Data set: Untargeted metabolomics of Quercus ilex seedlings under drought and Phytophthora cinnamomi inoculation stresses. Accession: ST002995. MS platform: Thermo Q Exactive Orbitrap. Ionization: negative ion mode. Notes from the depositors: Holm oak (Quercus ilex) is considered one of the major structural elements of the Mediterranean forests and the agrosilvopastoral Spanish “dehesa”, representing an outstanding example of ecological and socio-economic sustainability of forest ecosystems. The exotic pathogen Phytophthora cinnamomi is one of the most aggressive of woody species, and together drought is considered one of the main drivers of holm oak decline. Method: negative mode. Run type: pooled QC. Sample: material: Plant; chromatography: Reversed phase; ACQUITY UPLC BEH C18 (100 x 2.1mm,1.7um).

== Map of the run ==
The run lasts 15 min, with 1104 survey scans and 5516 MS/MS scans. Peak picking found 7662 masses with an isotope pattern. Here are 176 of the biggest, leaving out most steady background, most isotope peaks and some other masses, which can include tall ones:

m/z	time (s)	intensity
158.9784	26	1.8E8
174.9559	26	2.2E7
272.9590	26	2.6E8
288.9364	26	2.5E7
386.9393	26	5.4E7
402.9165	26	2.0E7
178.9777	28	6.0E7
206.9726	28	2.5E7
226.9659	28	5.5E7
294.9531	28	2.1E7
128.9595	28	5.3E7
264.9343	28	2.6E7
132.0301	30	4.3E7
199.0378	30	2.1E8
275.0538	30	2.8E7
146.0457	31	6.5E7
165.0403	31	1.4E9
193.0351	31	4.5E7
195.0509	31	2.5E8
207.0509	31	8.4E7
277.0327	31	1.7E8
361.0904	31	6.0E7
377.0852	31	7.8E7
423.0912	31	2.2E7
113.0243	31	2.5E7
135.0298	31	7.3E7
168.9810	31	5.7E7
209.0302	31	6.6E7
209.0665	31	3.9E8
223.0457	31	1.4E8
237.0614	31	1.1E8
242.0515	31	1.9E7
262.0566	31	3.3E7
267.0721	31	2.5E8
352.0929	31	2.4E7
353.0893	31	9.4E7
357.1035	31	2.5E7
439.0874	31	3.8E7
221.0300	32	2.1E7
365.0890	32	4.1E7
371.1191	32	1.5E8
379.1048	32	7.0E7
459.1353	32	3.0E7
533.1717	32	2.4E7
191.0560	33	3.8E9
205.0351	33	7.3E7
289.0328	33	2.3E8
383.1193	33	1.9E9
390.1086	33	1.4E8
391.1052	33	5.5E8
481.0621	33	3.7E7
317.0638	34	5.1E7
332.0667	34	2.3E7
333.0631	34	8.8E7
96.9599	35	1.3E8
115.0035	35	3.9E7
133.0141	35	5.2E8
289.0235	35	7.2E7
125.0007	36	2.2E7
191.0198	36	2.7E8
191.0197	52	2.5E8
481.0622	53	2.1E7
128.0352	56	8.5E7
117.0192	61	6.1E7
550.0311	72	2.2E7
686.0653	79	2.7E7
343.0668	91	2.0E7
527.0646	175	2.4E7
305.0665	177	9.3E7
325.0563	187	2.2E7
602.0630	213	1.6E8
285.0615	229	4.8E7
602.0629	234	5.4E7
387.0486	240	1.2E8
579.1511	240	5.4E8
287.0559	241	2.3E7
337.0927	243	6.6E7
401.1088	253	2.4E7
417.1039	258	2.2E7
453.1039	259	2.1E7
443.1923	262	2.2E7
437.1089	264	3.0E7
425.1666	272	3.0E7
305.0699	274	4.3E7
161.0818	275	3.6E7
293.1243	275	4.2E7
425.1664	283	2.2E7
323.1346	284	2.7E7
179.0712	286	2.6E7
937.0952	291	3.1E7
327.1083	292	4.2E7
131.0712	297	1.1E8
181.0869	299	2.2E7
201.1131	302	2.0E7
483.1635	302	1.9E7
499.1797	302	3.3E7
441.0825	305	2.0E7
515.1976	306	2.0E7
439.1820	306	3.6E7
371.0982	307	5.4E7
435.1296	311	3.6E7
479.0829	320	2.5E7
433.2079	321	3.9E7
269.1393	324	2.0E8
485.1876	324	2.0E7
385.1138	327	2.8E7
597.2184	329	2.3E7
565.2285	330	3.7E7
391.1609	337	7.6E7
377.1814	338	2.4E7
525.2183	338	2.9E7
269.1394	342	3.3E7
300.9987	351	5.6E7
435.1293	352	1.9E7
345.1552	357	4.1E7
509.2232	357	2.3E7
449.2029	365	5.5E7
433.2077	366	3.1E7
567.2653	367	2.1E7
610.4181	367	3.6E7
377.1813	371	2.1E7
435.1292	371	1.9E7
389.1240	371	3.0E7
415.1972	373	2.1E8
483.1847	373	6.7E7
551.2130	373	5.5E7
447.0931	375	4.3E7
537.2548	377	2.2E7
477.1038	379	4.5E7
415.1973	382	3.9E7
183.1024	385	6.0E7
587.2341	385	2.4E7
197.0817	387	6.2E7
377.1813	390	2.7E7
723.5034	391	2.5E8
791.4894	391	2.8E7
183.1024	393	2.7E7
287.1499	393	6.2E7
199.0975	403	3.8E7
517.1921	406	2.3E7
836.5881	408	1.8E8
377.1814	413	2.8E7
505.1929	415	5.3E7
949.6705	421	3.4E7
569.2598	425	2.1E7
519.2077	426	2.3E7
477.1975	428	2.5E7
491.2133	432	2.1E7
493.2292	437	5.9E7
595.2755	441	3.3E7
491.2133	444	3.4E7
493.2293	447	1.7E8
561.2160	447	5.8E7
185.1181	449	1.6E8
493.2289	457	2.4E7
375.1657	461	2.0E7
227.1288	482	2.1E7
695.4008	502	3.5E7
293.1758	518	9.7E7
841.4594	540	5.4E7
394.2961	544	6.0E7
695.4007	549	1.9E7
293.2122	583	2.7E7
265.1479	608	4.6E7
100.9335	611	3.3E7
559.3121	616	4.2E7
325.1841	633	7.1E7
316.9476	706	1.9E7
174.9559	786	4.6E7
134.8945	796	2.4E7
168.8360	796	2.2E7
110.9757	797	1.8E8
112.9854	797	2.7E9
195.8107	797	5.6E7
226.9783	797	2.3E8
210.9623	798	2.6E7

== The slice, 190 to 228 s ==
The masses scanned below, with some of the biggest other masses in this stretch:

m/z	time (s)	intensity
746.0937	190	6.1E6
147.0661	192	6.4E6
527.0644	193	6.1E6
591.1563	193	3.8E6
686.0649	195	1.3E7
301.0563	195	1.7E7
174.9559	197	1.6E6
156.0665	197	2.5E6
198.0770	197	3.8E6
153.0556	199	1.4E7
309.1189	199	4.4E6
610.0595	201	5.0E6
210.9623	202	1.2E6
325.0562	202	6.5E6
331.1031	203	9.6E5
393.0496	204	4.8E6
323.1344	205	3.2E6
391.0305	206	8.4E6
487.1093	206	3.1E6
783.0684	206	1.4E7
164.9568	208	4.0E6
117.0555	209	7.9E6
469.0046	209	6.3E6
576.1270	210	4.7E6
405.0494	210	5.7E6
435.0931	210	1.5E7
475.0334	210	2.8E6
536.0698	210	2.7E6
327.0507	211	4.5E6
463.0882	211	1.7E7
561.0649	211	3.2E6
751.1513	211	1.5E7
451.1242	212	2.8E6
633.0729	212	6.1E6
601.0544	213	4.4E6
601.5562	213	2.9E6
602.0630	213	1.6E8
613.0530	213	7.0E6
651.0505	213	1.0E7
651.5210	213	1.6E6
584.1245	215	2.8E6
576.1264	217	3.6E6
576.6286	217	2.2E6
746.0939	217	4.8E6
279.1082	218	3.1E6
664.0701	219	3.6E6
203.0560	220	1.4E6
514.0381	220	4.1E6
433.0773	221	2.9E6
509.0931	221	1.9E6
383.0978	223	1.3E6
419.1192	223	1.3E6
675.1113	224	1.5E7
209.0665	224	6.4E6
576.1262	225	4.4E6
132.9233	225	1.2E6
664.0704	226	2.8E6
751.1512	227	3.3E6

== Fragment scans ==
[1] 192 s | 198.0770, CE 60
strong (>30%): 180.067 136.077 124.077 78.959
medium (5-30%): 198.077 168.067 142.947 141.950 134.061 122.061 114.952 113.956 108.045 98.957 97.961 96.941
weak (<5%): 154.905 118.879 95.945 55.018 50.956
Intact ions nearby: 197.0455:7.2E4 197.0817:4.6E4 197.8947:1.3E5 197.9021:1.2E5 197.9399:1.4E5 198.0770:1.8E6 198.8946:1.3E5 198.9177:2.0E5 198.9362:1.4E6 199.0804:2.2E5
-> C9H12NO4-; most likely C9H13NO4 as [M-H]-. No structure assigned. Estimated probability 0.95.

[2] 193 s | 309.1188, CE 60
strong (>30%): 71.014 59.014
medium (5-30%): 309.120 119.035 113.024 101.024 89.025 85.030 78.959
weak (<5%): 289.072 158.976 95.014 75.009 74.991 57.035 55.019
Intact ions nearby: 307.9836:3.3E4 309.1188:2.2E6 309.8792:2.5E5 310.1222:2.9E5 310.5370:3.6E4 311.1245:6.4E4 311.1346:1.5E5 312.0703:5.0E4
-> C12H21O9-; most likely C12H22O9 as [M-H]-. No structure assigned. Estimated probability 0.97.

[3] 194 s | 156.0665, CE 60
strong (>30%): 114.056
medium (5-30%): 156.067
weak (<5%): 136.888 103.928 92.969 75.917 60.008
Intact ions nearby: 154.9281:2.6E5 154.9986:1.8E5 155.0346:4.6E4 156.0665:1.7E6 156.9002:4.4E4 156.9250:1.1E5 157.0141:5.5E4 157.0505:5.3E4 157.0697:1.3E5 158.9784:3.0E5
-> Mass differences fit C2H2O to 114.056. Tentatively N-acetylproline, CC(=O)N1CCCC1C(=O)O (C7H11NO3, [M-H]-). Estimated probability 0.56.
Chance of each structure for C7H11NO3 [M-H]-:
  N-acetylproline, CC(=O)N1CCCC1C(=O)O, p=0.56
  not listed, p=0.44

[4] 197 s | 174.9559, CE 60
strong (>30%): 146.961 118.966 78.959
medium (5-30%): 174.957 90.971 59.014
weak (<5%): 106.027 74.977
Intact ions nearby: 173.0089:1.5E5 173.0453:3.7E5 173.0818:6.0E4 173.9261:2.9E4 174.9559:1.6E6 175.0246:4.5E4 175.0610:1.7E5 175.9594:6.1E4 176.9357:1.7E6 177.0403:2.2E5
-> Reads as inorganic or metal-containing ion. Estimated probability 0.80.

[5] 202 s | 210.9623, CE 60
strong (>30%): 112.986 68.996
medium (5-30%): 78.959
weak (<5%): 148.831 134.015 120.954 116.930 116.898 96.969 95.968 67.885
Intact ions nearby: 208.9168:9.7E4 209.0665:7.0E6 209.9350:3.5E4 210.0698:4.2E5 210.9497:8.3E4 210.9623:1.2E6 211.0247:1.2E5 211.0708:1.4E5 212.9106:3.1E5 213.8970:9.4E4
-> Reads as inorganic or metal-containing ion. Estimated probability 0.80.

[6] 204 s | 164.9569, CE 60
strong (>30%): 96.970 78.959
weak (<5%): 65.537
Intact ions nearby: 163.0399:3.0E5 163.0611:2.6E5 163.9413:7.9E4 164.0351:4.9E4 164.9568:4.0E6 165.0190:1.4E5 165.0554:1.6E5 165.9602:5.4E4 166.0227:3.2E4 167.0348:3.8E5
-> [M+Na-2H]- of CH5O6P; a weak lead is dihydroxymethyl dihydrogen phosphate, O=P(O)(O)OC(O)O or something close to it. Another ion of the same compound would help confirm this. Estimated probability 0.51.

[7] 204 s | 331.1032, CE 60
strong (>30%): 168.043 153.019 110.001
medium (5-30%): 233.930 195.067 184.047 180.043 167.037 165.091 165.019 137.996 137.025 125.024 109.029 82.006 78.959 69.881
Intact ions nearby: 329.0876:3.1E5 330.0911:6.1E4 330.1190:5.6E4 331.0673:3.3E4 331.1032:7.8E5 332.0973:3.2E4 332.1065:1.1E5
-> [M-H]- of C14H20O9; a weak lead is Koaburaside, COc1cc(OC2OC(CO)C(O)C(O)C2O)cc(OC)c1O or something close to it. Estimated probability 0.51. Likely class: Organooxygen compounds.
Chance of each structure for C14H20O9 [M-H]-:
  Koaburaside, COc1cc(OC2OC(CO)C(O)C(O)C2O)cc(OC)c1O, p=0.41
  Leonuriside A, COc1cc(O)cc(OC)c1OC1OC(CO)C(O)C(O)C1O, p=0.07
  not listed, p=0.52

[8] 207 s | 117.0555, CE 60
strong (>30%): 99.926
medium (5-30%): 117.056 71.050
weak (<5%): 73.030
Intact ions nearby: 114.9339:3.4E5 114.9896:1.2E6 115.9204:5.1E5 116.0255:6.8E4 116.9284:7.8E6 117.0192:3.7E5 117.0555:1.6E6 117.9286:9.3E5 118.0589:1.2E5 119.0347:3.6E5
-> The ion is C5H9O3-. A better scan would help confirm this. The spectrum may be mixed.

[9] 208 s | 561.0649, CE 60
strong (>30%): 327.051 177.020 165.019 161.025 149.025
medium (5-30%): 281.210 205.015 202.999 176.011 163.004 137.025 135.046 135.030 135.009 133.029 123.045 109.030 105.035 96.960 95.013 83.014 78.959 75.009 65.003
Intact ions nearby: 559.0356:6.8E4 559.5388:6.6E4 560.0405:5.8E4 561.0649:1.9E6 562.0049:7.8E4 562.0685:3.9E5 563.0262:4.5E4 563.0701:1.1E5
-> Low-mass fragments fit 165.019 C8H5O4-, 123.045 C7H7O2-, 109.030 C6H5O2-, 75.009 C2H3O3-. No formula scored well. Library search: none.

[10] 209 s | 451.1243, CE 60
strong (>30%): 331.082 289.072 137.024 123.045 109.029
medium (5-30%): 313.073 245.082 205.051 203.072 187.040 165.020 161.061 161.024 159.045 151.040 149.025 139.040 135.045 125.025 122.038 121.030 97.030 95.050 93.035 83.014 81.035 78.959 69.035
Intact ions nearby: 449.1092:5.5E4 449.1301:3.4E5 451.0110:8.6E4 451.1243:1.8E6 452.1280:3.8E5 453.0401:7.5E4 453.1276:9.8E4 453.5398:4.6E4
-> Mass differences fit C6H10O5 to 289.072. [M-H]- of C21H24O11; a weak lead is Catechin 7-O-glucopyranoside, OCC1OC(Oc2cc(O)c3c(c2)OC(c2ccc(O)c(O)c2)C(O)C3)C(O)C(O)C1O or something close to it. Estimated probability 0.52. Likely class: Flavonoids.
Chance of each structure for C21H24O11 [M-H]-:
  Catechin 7-O-glucopyranoside, OCC1OC(Oc2cc(O)c3c(c2)OC(c2ccc(O)c(O)c2)C(O)C3)C(O)C(O)C1O, p=0.38
  Catechin-5-O-glucoside, OCC1OC(Oc2cc(O)cc3c2CC(O)C(c2ccc(O)c(O)c2)O3)C(O)C(O)C1O, p=0.14
  not listed, p=0.48

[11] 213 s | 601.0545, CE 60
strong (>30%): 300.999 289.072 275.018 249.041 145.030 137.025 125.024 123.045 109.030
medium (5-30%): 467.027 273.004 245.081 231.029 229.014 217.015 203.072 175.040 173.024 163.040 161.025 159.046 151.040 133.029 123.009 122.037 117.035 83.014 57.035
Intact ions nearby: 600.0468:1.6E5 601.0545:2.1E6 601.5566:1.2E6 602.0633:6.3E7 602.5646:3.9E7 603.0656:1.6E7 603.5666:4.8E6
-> Low-mass fragments fit 125.024 C6H5O3-, 123.045 C7H7O2-, 109.030 C6H5O2-, 83.014 C4H3O2-, 57.035 C3H5O-. No formula scored well. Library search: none.

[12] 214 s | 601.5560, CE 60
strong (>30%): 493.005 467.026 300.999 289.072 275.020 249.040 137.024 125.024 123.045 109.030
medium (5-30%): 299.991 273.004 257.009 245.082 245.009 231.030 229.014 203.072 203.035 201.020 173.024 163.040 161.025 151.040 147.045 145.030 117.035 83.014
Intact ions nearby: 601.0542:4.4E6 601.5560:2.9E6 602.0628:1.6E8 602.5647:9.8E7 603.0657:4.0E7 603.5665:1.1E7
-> Low-mass fragments fit 125.024 C6H5O3-, 123.045 C7H7O2-, 109.030 C6H5O2-, 83.014 C4H3O2-. No formula scored well. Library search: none.

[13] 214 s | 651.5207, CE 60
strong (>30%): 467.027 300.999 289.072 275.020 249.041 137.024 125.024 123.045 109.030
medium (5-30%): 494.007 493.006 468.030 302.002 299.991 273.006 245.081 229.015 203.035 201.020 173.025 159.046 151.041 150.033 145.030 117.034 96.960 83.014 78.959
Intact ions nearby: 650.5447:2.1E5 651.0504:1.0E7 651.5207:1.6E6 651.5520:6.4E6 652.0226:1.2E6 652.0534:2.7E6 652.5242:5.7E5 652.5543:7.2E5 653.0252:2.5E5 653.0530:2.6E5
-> Low-mass fragments fit 125.024 C6H5O3-, 123.045 C7H7O2-, 109.030 C6H5O2-, 83.014 C4H3O2-. No formula scored well. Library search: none. The spectrum may be mixed.

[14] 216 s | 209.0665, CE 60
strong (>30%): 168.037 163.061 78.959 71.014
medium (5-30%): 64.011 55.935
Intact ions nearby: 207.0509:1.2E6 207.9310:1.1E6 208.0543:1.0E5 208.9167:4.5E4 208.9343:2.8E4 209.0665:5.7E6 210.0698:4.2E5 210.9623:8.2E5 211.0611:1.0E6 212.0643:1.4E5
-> Mass differences fit CH2O2 to 163.061. The ion is C7H13O7-. Some main peaks are unassigned, so the spectrum may be mixed.

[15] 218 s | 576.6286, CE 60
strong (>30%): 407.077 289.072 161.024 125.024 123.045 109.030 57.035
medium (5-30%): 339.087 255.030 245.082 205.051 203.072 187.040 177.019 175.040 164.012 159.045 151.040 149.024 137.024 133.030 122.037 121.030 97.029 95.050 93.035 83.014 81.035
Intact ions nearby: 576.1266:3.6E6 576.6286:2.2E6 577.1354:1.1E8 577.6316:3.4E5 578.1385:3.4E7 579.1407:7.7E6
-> Low-mass fragments fit 125.024 C6H5O3-, 123.045 C7H7O2-, 109.030 C6H5O2-, 83.014 C4H3O2-, 57.035 C3H5O-. No formula scored well. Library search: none.

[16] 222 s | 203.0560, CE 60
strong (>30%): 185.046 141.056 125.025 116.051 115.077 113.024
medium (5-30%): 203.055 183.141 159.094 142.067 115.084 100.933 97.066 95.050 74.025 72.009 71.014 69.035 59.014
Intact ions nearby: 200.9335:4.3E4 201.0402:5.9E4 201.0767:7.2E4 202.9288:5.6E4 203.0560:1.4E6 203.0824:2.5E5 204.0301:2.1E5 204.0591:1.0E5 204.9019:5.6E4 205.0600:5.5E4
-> Mass differences fit H2O to 185.046, C5H8O4 to 71.014. C8H11O6-; most likely C8H12O6 as [M-H]-. No structure assigned. Estimated probability 0.99.
Chance of each structure for C8H12O6 [M-H]-:
  pentane-1,3,5-tricarboxylic acid, O=C(O)CCC(CCC(=O)O)C(=O)O, p=0.11
  pentane-1,2,3-tricarboxylic acid, CCC(C(=O)O)C(CC(=O)O)C(=O)O, p=0.03
  not listed, p=0.86

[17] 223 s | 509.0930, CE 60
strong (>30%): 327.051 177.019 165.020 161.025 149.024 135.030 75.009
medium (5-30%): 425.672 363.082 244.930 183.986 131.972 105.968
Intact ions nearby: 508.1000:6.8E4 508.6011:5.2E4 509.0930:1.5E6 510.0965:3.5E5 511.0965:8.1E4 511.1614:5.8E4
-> Best ion formula, uncertain: C22H21O14-. Estimated probability 0.83.

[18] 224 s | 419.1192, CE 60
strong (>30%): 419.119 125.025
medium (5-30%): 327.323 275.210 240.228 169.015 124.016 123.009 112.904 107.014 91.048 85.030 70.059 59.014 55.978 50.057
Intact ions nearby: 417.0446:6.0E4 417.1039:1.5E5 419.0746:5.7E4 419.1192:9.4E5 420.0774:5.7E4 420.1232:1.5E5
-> C17H23O12-; most likely C17H24O12 as [M-H]-. No structure assigned. Estimated probability 0.75.

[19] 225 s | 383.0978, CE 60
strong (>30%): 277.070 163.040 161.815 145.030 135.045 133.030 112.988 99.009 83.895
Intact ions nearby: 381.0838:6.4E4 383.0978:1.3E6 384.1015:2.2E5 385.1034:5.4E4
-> C17H19O10-; most likely C17H20O10 as [M-H]-. No structure assigned. A better scan would help confirm this. Estimated probability 0.77.
Chance of each structure for C17H20O10 [M-H]-:
  COc1cc(C=CC(=O)C(=O)C(O)C(O)C(O)C(=O)CO)cc(OC)c1O (in silico), p=0.08
  6-O-sinapoyl-glucono-1,5-lactone, COc1cc(C=CC(=O)OCC2OC(=O)C(O)C(O)C2O)cc(OC)c1O, p=0.04
  not listed, p=0.88

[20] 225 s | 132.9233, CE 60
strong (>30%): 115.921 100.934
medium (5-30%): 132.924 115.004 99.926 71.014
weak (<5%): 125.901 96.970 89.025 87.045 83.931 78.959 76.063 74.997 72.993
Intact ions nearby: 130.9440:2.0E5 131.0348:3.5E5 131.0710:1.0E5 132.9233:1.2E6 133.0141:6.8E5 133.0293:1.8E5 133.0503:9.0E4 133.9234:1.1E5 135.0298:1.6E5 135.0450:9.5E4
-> Reads as inorganic or metal-containing ion. Estimated probability 0.80.

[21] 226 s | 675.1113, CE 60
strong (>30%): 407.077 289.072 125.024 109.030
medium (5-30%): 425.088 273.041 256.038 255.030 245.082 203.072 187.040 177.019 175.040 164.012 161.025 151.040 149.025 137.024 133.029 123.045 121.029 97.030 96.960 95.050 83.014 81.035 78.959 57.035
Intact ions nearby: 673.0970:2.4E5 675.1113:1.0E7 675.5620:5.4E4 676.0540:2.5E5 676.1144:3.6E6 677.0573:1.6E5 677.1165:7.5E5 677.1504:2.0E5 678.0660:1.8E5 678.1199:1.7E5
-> Low-mass fragments fit 125.024 C6H5O3-, 123.045 C7H7O2-, 109.030 C6H5O2-, 83.014 C4H3O2-, 57.035 C3H5O-. Tentative formulas, best first: C30H28O16P- 0.78. The first would be C30H29O16P as [M-H]-. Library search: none.

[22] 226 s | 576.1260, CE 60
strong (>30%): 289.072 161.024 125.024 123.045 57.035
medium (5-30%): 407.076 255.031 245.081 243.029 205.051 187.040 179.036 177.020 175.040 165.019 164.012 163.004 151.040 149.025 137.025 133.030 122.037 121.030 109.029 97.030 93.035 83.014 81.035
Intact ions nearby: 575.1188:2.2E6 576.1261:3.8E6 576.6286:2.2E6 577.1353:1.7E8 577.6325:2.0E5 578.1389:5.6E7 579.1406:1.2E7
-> Low-mass fragments fit 125.024 C6H5O3-, 123.045 C7H7O2-, 109.029 C6H5O2-, 83.014 C4H3O2-, 57.035 C3H5O-. Tentative formulas, best first: C28H22N3O11- 0.24. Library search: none.

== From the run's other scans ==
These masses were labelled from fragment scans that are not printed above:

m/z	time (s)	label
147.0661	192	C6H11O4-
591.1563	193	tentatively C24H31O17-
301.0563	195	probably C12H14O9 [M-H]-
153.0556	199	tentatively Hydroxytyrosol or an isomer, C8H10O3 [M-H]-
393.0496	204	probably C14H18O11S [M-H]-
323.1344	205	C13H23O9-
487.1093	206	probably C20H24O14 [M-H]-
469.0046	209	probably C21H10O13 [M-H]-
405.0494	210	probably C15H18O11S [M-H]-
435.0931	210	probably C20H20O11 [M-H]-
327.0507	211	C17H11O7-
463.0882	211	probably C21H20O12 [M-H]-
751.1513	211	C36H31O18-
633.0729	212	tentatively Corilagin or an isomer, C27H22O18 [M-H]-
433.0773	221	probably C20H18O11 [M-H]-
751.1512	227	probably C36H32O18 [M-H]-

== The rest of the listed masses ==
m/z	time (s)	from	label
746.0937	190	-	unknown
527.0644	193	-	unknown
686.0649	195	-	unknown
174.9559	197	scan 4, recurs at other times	probably an inorganic or metal-containing ion (perhaps background, or a peak's tail)
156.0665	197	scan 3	tentatively N-acetylproline, C7H11NO3 [M-H]-
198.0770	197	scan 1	probably C9H13NO4 [M-H]-
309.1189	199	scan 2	probably C12H22O9 [M-H]-
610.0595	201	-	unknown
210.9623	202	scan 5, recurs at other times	probably an inorganic or metal-containing ion (perhaps background, or a peak's tail)
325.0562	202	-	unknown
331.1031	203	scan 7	tentatively Koaburaside or an isomer, C14H20O9 [M-H]-
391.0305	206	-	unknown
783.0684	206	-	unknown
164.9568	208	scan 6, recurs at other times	tentatively dihydroxymethyl dihydrogen phosphate or an isomer, CH5O6P [M+Na-2H]- (perhaps background, or a peak's tail)
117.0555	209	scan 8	probably C5H9O3- (the spectrum may be mixed)
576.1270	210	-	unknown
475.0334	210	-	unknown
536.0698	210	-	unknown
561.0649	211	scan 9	unknown
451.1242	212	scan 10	tentatively Catechin 7-O-glucopyranoside or an isomer, C21H24O11 [M-H]-
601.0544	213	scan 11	unknown
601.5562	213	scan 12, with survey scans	probably an isotope peak of 601.0544
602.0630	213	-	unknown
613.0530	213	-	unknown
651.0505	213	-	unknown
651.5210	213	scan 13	unknown
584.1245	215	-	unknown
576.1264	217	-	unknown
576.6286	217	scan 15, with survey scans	probably an isotope peak of 576.1264
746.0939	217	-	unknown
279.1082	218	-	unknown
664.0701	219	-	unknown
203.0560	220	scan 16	probably C8H12O6 [M-H]-
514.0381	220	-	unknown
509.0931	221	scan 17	tentatively C22H21O14-
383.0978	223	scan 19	probably C17H20O10 [M-H]-
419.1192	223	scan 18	probably C17H24O12 [M-H]-
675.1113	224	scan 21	unknown
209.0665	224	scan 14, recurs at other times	probably C7H13O7- (the spectrum may be mixed) (perhaps background, or a peak's tail)
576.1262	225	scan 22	unknown
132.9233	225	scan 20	probably an inorganic or metal-containing ion
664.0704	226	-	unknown